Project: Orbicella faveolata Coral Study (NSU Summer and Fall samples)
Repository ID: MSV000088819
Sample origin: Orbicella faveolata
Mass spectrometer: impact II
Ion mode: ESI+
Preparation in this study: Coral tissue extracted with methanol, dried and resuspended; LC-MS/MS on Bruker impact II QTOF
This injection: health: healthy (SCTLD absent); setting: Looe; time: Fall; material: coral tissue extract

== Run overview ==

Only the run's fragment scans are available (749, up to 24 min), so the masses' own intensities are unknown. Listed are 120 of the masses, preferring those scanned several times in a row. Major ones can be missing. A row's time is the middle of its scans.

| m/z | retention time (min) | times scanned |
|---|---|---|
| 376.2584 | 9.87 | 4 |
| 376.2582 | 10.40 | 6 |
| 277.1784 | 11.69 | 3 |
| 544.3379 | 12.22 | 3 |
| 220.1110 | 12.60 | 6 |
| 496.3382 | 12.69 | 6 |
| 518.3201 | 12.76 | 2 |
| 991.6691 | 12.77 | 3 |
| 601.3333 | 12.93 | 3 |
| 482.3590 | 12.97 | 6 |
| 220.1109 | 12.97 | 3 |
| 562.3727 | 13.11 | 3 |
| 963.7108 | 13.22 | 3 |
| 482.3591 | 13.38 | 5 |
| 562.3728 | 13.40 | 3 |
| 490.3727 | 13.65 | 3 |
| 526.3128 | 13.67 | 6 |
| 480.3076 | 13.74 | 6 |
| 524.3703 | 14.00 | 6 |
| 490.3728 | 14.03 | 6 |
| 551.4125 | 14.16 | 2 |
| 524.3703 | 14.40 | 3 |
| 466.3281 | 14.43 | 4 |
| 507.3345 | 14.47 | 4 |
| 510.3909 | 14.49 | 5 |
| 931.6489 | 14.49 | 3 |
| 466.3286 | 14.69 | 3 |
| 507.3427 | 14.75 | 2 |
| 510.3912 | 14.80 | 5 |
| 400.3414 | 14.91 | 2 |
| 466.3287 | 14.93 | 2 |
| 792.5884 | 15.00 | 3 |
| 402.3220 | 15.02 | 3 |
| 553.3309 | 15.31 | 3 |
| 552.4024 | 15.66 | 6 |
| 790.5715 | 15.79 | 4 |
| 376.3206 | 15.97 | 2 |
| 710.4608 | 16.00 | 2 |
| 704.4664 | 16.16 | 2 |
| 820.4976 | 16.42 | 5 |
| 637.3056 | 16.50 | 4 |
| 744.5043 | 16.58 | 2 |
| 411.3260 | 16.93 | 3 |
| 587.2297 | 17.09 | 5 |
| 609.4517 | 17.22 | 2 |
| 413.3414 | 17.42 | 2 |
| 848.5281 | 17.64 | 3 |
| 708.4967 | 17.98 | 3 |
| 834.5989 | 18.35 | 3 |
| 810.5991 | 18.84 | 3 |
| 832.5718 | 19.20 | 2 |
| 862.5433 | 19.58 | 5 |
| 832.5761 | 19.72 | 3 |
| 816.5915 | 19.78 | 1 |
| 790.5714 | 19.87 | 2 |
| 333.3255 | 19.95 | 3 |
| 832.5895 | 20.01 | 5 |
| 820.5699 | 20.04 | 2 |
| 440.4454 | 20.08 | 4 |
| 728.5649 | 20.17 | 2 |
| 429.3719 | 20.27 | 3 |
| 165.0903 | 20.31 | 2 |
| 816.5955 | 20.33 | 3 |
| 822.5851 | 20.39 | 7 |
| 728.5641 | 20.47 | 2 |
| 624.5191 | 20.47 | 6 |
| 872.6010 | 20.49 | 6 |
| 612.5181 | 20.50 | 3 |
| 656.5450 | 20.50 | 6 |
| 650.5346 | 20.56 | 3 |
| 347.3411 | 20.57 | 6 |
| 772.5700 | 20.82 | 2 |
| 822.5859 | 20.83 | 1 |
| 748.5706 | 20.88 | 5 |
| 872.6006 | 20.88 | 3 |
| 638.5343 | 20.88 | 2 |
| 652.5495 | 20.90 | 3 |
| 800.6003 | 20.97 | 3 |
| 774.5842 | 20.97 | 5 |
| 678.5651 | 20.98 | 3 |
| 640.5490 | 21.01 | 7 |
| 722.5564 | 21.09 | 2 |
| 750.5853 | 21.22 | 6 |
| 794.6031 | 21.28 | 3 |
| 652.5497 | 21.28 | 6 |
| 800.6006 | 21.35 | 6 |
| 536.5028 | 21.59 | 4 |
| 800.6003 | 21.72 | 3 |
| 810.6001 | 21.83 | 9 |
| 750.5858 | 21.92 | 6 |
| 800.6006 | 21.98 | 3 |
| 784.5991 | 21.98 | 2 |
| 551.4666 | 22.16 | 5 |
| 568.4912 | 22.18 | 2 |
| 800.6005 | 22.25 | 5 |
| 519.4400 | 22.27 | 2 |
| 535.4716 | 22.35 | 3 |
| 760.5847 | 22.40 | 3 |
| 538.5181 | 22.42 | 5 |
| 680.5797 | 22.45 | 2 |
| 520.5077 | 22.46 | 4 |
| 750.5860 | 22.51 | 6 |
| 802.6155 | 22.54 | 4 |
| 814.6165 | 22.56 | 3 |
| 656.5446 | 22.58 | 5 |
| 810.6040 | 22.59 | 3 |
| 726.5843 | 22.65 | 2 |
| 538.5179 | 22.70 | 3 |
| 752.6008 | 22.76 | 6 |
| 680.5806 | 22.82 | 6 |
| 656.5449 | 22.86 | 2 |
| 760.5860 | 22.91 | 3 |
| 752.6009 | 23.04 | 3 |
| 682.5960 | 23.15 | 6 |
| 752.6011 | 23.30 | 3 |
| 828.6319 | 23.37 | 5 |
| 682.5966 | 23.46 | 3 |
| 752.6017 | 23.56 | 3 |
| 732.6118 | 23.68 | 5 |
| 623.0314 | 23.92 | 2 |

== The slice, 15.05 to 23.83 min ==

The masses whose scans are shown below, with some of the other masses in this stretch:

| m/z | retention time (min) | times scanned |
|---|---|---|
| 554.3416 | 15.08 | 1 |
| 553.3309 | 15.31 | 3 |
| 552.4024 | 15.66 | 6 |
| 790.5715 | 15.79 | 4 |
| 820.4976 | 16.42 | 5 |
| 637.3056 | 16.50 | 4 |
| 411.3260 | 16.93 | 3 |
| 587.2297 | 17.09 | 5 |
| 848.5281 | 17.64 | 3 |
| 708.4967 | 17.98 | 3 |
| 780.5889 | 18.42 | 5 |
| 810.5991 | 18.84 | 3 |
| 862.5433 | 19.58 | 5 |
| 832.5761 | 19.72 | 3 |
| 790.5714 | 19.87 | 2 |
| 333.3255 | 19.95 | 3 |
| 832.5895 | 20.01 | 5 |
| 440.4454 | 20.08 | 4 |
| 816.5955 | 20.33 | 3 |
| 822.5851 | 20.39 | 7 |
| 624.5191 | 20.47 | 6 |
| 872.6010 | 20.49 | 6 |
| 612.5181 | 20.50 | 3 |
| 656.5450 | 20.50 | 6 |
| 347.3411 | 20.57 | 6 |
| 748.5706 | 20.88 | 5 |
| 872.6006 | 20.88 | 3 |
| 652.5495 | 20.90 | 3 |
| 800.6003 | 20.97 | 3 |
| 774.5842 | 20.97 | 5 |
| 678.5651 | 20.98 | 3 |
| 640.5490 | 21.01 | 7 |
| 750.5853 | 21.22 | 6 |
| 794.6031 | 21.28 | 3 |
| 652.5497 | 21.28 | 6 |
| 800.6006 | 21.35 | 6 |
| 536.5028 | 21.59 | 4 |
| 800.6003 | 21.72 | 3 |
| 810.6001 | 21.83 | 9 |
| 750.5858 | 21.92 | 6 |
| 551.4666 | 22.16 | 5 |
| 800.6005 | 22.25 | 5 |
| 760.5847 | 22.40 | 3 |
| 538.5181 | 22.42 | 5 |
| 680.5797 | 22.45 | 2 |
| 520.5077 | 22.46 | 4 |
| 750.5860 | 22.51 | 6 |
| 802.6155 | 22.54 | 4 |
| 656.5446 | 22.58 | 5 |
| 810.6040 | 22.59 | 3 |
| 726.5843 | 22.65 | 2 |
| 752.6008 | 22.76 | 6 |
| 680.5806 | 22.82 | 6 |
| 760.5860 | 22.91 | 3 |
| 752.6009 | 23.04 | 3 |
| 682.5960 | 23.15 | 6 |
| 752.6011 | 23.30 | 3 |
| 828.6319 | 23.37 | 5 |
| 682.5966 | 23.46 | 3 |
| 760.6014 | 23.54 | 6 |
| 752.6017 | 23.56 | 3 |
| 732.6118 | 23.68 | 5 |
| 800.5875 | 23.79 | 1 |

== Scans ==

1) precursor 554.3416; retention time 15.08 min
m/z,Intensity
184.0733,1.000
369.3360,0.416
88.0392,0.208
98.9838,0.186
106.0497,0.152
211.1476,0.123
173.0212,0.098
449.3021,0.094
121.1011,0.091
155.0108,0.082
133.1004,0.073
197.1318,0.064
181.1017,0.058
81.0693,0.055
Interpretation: Tentatively the lipid LPS 20:0 (C26H52NO9P, [M+H]+).
Peaks:
  81.0693 C6H9+
  88.0392 C3H6NO2+
  98.9838 H4O4P+
  106.0497 C3H8NO3+
  121.1011 C9H13+
  133.1004 C10H13+
  155.0108 C3H8O5P+
  173.0212 C3H10O6P+
  181.1017 C14H13+
  197.1318 C15H17+
  211.1476 C16H19+
  369.3360 C23H45O3+
  449.3021 C23H46O6P+

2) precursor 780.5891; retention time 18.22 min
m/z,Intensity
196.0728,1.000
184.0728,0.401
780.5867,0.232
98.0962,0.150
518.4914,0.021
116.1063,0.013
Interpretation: Best ion formula, uncertain: C45H83NO7P+.
Peaks:
  98.0962 C6H12N+
  196.0728 C6H15NO4P+
  780.5867 precursor

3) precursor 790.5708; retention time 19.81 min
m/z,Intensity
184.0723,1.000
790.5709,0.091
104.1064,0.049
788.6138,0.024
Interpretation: Best ion formula, uncertain: C46H81NO7P+.
Peaks:
  104.1064 C5H14NO+
  790.5709 precursor

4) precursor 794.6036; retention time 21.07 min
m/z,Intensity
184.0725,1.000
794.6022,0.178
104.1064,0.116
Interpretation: Probably PC O-38:5, C46H84NO7P, as [M+H]+.
Peaks:
  104.1064 C5H14NO+
  794.6022 precursor

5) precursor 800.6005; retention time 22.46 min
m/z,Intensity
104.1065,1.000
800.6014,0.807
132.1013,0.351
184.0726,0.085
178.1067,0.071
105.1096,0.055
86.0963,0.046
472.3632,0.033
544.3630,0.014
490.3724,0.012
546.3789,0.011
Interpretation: Best ion formula, uncertain: C48H82NO8+.
Peaks:
  86.0963 C5H12N+
  104.1065 C5H14NO+
  132.1013 C6H14NO2+
  178.1067 C7H16NO4+
  800.6014 precursor

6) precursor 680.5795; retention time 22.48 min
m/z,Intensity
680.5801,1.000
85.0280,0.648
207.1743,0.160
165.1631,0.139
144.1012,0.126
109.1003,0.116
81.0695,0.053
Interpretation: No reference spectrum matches. Candidate ion formulas, none certain: C41H78NO6+ 0.78. Under C41H78NO6+: peaks explained: 207.1743 C14H23O+, 165.1631 C12H21+, 109.1003 C8H13+, 85.0280 C4H5O2+, 81.0695 C6H9+.

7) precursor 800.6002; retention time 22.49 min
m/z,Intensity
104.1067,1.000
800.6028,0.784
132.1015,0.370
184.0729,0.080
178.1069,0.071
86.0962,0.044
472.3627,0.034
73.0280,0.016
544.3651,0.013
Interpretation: Best ion formula, uncertain: C48H82NO8+.
Peaks:
  86.0962 C5H12N+
  104.1067 C5H14NO+
  132.1015 C6H14NO2+
  178.1069 C7H16NO4+
  800.6028 precursor

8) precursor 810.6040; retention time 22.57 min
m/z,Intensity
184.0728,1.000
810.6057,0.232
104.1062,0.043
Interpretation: [M+H]+ of PC 38:4, C46H84NO8P.
Peaks:
  104.1062 C5H14NO+
  810.6057 precursor

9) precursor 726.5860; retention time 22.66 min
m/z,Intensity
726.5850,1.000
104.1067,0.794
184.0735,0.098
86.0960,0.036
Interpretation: C42H80NO8+; most likely C42H79NO8 as [M+H]+. No structure assigned. Likely class: Glycerolipids. A better scan would help confirm this.
Peaks:
  86.0960 C5H12N+
  104.1067 C5H14NO+
  726.5850 precursor

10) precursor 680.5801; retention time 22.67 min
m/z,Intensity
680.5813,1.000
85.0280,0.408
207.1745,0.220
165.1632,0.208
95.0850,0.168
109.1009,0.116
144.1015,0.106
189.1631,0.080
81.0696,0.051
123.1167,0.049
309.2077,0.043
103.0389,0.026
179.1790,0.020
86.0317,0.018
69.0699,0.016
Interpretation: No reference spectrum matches. Candidate ion formulas, none certain: C41H78NO6+ 0.82. Under C41H78NO6+: fragment formulas: 207.1745 C14H23O+, 189.1631 C14H21+, 179.1790 C13H23+, 165.1632 C12H21+, 123.1167 C9H15+, 109.1009 C8H13+, 103.0389 C4H7O3+, 95.0850 C7H11+, 85.0280 C4H5O2+, 81.0696 C6H9+.

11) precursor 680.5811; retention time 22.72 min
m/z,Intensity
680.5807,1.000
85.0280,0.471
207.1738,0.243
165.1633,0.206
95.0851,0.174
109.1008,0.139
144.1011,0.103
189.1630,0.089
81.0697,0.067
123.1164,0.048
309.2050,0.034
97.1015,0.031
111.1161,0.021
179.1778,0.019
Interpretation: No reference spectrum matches. Candidate ion formulas, none certain: C41H78NO6+ 0.78. Under C41H78NO6+: assigned ions: 309.2050 C18H29O4+, 207.1738 C14H23O+, 189.1630 C14H21+, 165.1633 C12H21+, 123.1164 C9H15+, 111.1161 C8H15+, 109.1008 C8H13+, 97.1015 C7H13+, 95.0851 C7H11+, 85.0280 C4H5O2+, 81.0697 C6H9+.

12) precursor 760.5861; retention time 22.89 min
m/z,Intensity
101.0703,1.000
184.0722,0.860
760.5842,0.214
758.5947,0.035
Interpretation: The ion is C42H83NO8P+. A better scan would help confirm this.

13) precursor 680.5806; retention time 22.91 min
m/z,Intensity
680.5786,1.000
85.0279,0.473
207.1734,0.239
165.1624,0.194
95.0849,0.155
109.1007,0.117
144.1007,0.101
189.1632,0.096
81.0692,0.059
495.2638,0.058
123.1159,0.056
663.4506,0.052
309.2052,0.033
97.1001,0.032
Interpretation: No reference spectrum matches. Candidate ion formulas, none certain: C41H78NO6+ 0.79. Under C41H78NO6+: fragments: 309.2052 C18H29O4+, 207.1734 C14H23O+, 189.1632 C14H21+, 165.1624 C12H21+, 123.1159 C9H15+, 109.1007 C8H13+, 97.1001 C7H13+, 95.0849 C7H11+, 85.0279 C4H5O2+, 81.0692 C6H9+.

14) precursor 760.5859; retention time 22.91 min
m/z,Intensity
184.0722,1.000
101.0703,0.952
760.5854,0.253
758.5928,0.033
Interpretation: C42H83NO8P+; most likely C42H82NO8P as [M+H]+. No structure assigned. A better scan would help confirm this.

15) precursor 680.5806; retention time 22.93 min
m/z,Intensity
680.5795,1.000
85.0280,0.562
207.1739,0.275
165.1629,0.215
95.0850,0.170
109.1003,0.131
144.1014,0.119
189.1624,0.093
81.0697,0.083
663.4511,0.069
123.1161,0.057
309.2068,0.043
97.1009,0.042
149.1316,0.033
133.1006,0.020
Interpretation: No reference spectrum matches. Candidate ion formulas, none certain: C41H78NO6+ 0.79. Under C41H78NO6+: peaks explained: 309.2068 C18H29O4+, 207.1739 C14H23O+, 189.1624 C14H21+, 165.1629 C12H21+, 149.1316 C11H17+, 123.1161 C9H15+, 109.1003 C8H13+, 97.1009 C7H13+, 95.0850 C7H11+, 85.0280 C4H5O2+, 81.0697 C6H9+.

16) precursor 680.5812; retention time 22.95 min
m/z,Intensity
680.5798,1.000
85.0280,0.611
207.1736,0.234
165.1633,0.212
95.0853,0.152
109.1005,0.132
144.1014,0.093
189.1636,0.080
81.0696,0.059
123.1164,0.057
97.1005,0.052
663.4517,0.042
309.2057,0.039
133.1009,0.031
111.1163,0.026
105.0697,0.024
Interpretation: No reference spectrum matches. Candidate ion formulas, none certain: C41H78NO6+ 0.76. Under C41H78NO6+: assigned product ions: 309.2057 C18H29O4+, 207.1736 C14H23O+, 189.1636 C14H21+, 165.1633 C12H21+, 133.1009 C10H13+, 123.1164 C9H15+, 111.1163 C8H15+, 109.1005 C8H13+, 97.1005 C7H13+, 95.0853 C7H11+, 85.0280 C4H5O2+, 81.0696 C6H9+.

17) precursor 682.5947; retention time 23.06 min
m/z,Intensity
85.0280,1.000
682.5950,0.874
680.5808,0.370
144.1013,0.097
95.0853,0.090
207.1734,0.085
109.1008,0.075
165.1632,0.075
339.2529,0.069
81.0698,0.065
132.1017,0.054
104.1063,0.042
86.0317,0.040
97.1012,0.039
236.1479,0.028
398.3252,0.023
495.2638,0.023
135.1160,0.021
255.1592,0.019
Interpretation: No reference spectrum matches. Candidate ion formulas, none certain: C41H80NO6+ 0.85. Under C41H80NO6+: assigned product ions: 339.2529 C20H35O4+, 207.1734 C14H23O+, 165.1632 C12H21+, 109.1008 C8H13+, 95.0853 C7H11+, 85.0280 C4H5O2+, 81.0698 C6H9+.

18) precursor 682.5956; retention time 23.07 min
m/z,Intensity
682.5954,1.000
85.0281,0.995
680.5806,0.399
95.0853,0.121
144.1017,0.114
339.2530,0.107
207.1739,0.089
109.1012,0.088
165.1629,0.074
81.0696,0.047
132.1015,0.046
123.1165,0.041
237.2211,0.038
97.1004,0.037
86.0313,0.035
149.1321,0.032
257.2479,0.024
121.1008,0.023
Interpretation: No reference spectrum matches. Candidate ion formulas, none certain: C41H80NO6+ 0.89. Under C41H80NO6+: assigned ions: 339.2530 C20H35O4+, 207.1739 C14H23O+, 165.1629 C12H21+, 123.1165 C9H15+, 109.1012 C8H13+, 95.0853 C7H11+, 85.0281 C4H5O2+, 81.0696 C6H9+.

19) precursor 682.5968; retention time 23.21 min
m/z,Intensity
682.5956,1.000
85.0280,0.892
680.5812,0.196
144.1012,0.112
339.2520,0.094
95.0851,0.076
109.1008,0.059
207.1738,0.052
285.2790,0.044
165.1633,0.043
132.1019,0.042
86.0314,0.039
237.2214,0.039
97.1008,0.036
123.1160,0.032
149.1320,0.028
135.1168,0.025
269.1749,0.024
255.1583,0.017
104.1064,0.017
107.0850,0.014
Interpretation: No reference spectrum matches. Candidate ion formulas, none certain: C41H80NO6+ 0.80. Under C41H80NO6+: fragment formulas: 339.2520 C20H35O4+, 285.2790 C18H37O2+, 237.2214 C16H29O+, 207.1738 C14H23O+, 165.1633 C12H21+, 109.1008 C8H13+, 97.1008 C7H13+, 95.0851 C7H11+, 85.0280 C4H5O2+.

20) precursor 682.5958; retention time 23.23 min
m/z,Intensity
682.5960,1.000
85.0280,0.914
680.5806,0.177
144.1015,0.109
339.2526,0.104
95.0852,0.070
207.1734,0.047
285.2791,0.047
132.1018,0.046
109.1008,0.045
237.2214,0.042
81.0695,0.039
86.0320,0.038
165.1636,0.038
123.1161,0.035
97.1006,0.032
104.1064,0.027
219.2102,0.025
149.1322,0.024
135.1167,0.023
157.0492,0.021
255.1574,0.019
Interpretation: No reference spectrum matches. Candidate ion formulas, none certain: C41H80NO6+ 0.82. Under C41H80NO6+: fragment formulas: 339.2526 C20H35O4+, 285.2791 C18H37O2+, 237.2214 C16H29O+, 207.1734 C14H23O+, 165.1636 C12H21+, 109.1008 C8H13+, 95.0852 C7H11+, 85.0280 C4H5O2+, 81.0695 C6H9+.

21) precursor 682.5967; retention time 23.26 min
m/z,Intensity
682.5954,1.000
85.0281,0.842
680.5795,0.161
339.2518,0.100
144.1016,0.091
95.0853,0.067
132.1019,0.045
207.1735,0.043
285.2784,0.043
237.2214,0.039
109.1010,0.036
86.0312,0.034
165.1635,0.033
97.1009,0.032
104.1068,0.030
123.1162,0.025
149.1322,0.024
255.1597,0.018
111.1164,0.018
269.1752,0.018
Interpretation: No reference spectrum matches. Candidate ion formulas, none certain: C41H80NO6+ 0.87. Under C41H80NO6+: assigned product ions: 339.2518 C20H35O4+, 285.2784 C18H37O2+, 237.2214 C16H29O+, 207.1735 C14H23O+, 109.1010 C8H13+, 95.0853 C7H11+, 85.0281 C4H5O2+.

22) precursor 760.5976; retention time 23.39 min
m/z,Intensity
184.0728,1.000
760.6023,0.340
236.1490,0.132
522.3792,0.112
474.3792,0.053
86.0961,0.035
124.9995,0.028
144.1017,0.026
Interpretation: Tentatively the lipid SM 36:3;O3 (C41H79N2O7P, [M+NH4]+). A better scan would help confirm this.

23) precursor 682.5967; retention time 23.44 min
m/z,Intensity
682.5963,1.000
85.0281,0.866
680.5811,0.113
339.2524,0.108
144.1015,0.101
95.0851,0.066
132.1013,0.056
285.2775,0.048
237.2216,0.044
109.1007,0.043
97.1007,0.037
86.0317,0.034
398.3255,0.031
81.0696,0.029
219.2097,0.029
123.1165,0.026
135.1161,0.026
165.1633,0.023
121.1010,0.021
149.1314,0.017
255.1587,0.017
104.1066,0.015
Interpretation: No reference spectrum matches. Candidate ion formulas, none certain: C41H80NO6+ 0.81. Under C41H80NO6+: peaks explained: 339.2524 C20H35O4+, 285.2775 C18H37O2+, 237.2216 C16H29O+, 109.1007 C8H13+, 97.1007 C7H13+, 95.0851 C7H11+, 85.0281 C4H5O2+.

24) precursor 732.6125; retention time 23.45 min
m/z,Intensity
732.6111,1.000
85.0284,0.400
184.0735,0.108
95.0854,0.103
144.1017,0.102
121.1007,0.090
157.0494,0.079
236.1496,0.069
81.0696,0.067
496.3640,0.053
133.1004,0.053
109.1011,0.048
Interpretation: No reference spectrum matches. Candidate ion formulas, none certain: C45H82NO6+ 0.74. Under C45H82NO6+: fragments: 496.3640 C28H50NO6+, 236.1496 C10H22NO5+, 157.0494 C7H9O4+, 133.1004 C10H13+, 121.1007 C9H13+, 109.1011 C8H13+, 95.0854 C7H11+, 85.0284 C4H5O2+, 81.0696 C6H9+.

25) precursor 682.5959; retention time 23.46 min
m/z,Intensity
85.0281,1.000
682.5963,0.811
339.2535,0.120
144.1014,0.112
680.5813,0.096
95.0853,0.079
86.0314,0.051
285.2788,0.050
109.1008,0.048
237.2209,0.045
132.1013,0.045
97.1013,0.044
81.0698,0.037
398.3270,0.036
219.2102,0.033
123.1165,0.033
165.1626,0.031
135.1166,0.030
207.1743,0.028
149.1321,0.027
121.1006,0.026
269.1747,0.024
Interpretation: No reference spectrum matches. Candidate ion formulas, none certain: C41H80NO6+ 0.82. Under C41H80NO6+: peaks explained: 339.2535 C20H35O4+, 285.2788 C18H37O2+, 237.2209 C16H29O+, 109.1008 C8H13+, 97.1013 C7H13+, 95.0853 C7H11+, 85.0281 C4H5O2+.

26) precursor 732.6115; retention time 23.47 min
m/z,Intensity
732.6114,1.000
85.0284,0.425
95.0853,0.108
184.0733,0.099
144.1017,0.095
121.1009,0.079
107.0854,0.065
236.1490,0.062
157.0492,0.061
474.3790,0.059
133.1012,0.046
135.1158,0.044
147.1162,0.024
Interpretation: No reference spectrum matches. Candidate ion formulas, none certain: C45H82NO6+ 0.74. Under C45H82NO6+: assigned product ions: 474.3790 C26H52NO6+, 236.1490 C10H22NO5+, 157.0492 C7H9O4+, 147.1162 C11H15+, 135.1158 C10H15+, 133.1012 C10H13+, 121.1009 C9H13+, 107.0854 C8H11+, 95.0853 C7H11+, 85.0284 C4H5O2+.

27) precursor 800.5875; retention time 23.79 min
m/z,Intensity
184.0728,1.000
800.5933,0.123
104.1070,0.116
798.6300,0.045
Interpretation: Best ion formula, uncertain: C43H83N3O8P+. This ion alone may not settle the call.
Peaks:
  104.1070 C5H14NO+
  800.5933 precursor

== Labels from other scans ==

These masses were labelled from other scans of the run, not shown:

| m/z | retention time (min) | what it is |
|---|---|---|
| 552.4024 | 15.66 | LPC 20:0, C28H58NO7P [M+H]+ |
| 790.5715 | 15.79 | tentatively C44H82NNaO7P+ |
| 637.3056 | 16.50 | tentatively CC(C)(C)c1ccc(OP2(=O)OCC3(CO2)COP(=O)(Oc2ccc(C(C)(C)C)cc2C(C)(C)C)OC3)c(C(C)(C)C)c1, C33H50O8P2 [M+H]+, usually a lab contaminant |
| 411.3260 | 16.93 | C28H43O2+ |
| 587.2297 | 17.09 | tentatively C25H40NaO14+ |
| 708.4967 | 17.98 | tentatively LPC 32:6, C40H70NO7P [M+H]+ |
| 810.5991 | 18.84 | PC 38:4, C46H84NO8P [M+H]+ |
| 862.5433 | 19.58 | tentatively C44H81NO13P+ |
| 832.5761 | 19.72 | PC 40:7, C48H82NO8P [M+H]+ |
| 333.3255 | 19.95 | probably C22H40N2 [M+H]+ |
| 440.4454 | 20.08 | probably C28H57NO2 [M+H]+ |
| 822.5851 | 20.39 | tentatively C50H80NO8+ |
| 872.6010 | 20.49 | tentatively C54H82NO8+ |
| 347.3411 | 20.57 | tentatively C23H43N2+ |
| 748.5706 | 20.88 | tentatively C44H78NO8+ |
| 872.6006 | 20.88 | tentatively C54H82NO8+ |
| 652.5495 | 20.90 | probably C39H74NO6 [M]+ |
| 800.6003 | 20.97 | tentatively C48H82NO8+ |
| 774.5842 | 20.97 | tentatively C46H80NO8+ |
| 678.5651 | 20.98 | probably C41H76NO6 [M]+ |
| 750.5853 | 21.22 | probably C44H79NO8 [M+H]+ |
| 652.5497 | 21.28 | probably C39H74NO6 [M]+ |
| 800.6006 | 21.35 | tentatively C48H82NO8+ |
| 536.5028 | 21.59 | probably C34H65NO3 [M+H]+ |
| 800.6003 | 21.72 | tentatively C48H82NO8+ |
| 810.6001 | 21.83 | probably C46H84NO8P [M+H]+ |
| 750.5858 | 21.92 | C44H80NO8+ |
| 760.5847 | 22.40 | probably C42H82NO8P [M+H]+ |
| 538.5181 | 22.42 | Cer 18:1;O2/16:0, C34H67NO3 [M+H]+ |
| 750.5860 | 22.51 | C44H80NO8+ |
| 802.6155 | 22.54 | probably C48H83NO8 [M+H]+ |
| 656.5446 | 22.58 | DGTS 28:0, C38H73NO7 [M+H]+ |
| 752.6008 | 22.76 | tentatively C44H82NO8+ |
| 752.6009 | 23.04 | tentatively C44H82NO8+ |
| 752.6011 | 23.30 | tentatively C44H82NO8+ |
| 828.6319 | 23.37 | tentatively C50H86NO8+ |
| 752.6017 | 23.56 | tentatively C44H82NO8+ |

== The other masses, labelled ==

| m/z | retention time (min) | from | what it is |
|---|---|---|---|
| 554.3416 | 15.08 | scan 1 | tentatively LPS 20:0, C26H52NO9P [M+H]+ |
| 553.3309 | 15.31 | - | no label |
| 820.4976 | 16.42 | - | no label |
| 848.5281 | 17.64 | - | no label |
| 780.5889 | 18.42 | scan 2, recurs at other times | tentatively C45H83NO7P+ (perhaps background, or a peak's tail) |
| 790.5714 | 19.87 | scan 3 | tentatively C46H81NO7P+ |
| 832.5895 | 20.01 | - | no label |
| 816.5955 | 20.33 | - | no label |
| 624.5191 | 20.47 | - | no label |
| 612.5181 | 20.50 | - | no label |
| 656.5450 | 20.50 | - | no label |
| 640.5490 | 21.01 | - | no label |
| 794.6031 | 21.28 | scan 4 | likely PC O-38:5, C46H84NO7P [M+H]+ |
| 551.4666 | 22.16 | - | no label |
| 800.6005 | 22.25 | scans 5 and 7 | tentatively C48H82NO8+ |
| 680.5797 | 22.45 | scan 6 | no label |
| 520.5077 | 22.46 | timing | probably [M+H-H2O]+ of the molecule that gives 538.5181 (Cer 18:1;O2/16:0) |
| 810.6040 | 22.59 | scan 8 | PC 38:4, C46H84NO8P [M+H]+ |
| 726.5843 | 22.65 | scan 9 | probably C42H79NO8 [M+H]+ |
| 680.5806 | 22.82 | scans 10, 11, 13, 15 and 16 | no label |
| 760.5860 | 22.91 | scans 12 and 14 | probably C42H82NO8P [M+H]+ |
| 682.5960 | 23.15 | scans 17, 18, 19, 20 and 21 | no label |
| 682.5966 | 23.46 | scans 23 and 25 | no label |
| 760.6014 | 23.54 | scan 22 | tentatively SM 36:3;O3, C41H79N2O7P [M+NH4]+ |
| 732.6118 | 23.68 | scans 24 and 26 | no label |
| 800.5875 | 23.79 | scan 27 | tentatively C43H83N3O8P+ |

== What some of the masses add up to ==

- At 22.42 min, 2 masses probably come from one molecule, Cer 18:1;O2/16:0 (C34H67NO3): 538.5181 [M+H]+ and 520.5077 [M+H-H2O]+.